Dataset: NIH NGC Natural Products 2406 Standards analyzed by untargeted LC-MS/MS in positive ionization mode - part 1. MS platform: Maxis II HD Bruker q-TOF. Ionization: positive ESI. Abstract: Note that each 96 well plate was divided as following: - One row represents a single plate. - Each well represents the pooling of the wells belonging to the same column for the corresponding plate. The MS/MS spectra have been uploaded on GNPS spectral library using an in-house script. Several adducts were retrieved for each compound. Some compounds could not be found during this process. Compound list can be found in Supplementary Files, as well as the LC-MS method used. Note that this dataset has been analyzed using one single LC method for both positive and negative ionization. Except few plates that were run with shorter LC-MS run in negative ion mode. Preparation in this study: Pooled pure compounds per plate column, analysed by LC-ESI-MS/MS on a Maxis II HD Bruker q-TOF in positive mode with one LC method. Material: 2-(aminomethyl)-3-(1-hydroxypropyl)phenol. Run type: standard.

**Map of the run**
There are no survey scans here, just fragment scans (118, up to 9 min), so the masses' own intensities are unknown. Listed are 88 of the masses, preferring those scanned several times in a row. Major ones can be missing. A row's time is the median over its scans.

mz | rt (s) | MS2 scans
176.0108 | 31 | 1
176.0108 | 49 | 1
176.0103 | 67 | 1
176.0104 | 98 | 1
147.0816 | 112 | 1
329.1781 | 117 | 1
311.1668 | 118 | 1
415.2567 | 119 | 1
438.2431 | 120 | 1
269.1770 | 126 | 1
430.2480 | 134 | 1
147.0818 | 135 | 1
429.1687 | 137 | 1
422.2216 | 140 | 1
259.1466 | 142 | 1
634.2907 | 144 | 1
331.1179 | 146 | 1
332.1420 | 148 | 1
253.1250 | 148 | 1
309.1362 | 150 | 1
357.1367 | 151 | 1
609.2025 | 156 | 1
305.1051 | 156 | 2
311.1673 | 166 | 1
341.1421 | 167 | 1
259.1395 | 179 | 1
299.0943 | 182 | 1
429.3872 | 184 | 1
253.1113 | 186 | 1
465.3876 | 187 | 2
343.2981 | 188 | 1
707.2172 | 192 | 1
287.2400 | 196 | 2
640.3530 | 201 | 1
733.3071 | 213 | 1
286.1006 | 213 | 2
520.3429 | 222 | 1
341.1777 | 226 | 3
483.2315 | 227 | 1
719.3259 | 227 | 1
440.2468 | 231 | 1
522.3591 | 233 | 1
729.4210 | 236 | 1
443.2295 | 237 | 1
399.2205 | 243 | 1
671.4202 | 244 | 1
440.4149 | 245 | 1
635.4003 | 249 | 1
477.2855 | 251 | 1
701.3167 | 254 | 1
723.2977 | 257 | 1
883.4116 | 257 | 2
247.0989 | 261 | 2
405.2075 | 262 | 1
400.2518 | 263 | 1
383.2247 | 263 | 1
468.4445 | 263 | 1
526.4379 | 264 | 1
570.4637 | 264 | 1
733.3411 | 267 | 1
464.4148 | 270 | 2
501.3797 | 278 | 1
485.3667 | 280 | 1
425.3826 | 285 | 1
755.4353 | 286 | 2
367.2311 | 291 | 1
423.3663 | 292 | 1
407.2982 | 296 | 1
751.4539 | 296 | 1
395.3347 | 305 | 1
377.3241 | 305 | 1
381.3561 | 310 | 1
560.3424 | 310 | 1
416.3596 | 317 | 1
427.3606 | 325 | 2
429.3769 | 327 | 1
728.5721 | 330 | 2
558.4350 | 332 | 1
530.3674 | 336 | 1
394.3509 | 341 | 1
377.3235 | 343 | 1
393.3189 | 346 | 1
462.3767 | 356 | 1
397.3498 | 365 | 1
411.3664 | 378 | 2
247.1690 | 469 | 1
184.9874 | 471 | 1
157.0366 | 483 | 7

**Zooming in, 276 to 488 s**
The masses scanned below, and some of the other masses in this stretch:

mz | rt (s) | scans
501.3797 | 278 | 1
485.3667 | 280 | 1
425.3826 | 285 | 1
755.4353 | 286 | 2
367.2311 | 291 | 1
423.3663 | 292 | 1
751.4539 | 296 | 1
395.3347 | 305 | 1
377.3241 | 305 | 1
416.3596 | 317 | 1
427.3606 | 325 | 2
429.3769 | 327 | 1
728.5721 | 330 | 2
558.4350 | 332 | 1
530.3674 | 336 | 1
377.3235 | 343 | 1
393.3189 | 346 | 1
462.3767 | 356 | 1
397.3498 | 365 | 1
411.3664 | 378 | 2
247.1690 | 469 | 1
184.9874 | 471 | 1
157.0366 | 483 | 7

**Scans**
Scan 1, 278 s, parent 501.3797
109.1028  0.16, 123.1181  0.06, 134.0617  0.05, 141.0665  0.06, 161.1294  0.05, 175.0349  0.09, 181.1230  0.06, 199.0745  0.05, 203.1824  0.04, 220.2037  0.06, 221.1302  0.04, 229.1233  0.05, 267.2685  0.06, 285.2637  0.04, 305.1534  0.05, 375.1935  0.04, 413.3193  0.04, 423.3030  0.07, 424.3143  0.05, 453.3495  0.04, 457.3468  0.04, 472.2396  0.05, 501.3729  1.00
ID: Best ion formula, uncertain: C26H54NaO7+. Another ion of the same compound would help confirm this.

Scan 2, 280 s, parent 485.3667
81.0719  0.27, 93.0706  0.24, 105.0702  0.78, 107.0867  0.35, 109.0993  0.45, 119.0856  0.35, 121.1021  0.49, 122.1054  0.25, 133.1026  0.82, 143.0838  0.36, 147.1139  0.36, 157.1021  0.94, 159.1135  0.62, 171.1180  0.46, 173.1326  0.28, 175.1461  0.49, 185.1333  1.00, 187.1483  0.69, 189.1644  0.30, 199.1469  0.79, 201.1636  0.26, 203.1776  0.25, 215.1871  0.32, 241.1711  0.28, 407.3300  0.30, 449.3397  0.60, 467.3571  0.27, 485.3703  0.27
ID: Neutral losses: H2O to 467.3571. Fragment formulas: 199.1469 C15H19+, 185.1333 C14H17+, 157.1021 C12H13+, 133.1026 C10H13+. Best ion formula, uncertain: C31H49O4+.

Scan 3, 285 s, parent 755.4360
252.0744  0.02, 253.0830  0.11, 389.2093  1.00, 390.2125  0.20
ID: Best ion formula, uncertain: C56H55N2+. Another ion of the same compound would help confirm this.

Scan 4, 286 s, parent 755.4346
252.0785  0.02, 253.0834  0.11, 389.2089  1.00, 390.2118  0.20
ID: [2M+Na]+ of C24H30O3; probably O-geranylosthenol, CC(C)=CCCC(C)=CCOc1ccc2ccc(=O)oc2c1CC=C(C)C or a near isomer. Another ion of the same compound would help confirm this.

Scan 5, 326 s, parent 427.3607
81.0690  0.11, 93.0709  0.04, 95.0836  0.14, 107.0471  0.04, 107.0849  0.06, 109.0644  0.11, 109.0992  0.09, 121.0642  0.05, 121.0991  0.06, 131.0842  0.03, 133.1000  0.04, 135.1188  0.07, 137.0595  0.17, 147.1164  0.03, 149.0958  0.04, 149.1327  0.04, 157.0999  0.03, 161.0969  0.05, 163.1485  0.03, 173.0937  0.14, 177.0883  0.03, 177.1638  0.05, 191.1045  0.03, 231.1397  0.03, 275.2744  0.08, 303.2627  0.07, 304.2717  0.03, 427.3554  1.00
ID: Best ion formula, uncertain: C29H47O2+.
Structure candidates for C29H46O2 [M+H]+, most likely first:
  CC(CCCC(C)(C)O)C1CCC2C(=CC=C3CC(O)C4=CCCC4C3)CCCC21C, p=0.05
  Cholesta-3,5-dien-3-ol acetate, CC(=O)OC1=CC2=CCC3C(CCC4(C)C(C(C)CCCC(C)C)CCC34)C2(C)CC1, p=0.04
  C=C1C(=CC=C2CCCC3(C)C2CCC3C(C)C=CC(C)(C)C(C)C)CC(O)CC1O, p=0.04
  other, p=0.87

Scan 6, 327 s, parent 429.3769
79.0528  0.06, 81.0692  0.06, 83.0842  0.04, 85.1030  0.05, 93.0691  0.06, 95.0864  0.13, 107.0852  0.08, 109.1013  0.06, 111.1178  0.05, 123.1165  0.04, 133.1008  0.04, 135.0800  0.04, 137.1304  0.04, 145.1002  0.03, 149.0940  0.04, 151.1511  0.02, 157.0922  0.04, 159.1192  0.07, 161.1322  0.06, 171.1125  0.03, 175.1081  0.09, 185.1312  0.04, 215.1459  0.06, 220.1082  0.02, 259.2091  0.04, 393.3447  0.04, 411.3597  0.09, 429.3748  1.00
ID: Best ion formula, uncertain: C29H49O2+.

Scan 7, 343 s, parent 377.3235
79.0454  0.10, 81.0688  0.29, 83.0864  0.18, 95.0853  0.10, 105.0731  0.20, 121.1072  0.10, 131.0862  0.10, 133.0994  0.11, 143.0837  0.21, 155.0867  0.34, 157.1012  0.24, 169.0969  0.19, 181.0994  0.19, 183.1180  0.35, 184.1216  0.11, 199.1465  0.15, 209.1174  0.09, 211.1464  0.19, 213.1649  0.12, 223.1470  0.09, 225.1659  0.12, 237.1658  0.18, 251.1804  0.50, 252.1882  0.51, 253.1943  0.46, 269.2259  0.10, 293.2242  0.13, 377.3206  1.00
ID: Best ion formula, uncertain: C28H41+.
Structure candidates, most likely first:
  CC(C)C(C)C=CC(C)C1CC=C2C3=C(CCC21C)C1(C)CCC(O)CC1=CC3 as [M+H-H2O]+, p=0.08
  CC(C)C(C)C=CC(C)C1CCC2C3=CC=C4C=CCCC4(C)C3=CCC21C as [M+H]+, p=0.07
  other, p=0.85

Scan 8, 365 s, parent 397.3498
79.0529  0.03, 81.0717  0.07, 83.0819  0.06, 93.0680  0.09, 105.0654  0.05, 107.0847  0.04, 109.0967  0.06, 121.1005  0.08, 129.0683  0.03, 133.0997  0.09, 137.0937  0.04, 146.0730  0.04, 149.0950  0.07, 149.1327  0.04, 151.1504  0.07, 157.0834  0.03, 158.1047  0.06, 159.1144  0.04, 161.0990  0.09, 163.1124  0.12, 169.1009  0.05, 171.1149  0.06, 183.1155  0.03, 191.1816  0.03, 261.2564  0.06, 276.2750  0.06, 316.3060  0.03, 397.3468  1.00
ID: Assigned product ions: 163.1124 C11H15O+, 133.0997 C10H13+, 121.1005 C9H13+, 93.0680 C7H9+. Best ion formula, uncertain: C28H45O+.
Structure candidates for C28H44O [M+H]+, most likely first:
  ergosta-5,7,24(28)-trien-3beta-ol, C=C(CCC(C)C1CCC2C3=CC=C4CC(O)CCC4(C)C3CCC21C)C(C)C, p=0.12
  Vitamin D2, C=C1CCC(O)CC1=CC=C1CCCC2(C)C1CCC2C(C)C=CC(C)C(C)C, p=0.05
  C#CC(C)CCCC(C)C1CCC2C3CC=C4CC(O)CCC4(C)C3CCC12C, p=0.03
  other, p=0.80

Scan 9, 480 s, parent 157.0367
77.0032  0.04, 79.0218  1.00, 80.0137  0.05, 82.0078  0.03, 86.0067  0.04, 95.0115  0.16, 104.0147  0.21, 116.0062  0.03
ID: The ion is C4H13O2S2+. A better scan would help confirm this.

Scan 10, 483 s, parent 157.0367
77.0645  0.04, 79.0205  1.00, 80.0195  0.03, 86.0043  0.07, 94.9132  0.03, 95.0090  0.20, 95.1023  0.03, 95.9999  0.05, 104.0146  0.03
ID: Best ion formula, uncertain: C4H13O2S2+. A better scan would help confirm this.

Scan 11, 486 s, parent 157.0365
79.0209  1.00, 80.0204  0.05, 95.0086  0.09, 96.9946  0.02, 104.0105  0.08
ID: Best ion formula, uncertain: C4H13O2S2+. A better scan would help confirm this.

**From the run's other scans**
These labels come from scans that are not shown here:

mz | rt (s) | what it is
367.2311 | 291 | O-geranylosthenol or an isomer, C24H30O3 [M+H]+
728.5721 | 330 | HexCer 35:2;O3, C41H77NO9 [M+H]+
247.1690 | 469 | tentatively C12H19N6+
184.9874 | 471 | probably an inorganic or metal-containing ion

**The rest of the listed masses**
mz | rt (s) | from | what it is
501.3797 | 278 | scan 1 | tentatively C26H54NaO7+
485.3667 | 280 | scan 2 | tentatively C31H49O4+
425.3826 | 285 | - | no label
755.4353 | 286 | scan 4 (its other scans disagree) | likely O-geranylosthenol or an isomer, C24H30O3 [2M+Na]+
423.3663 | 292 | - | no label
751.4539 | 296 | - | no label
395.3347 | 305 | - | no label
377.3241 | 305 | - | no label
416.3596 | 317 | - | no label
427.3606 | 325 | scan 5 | tentatively C29H47O2+
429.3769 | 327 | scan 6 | tentatively C29H49O2+
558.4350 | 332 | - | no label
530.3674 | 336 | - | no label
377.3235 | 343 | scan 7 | tentatively C28H41+
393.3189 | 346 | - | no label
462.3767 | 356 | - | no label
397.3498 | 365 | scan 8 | tentatively C28H45O+
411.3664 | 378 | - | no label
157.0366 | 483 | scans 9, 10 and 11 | probably C4H13O2S2+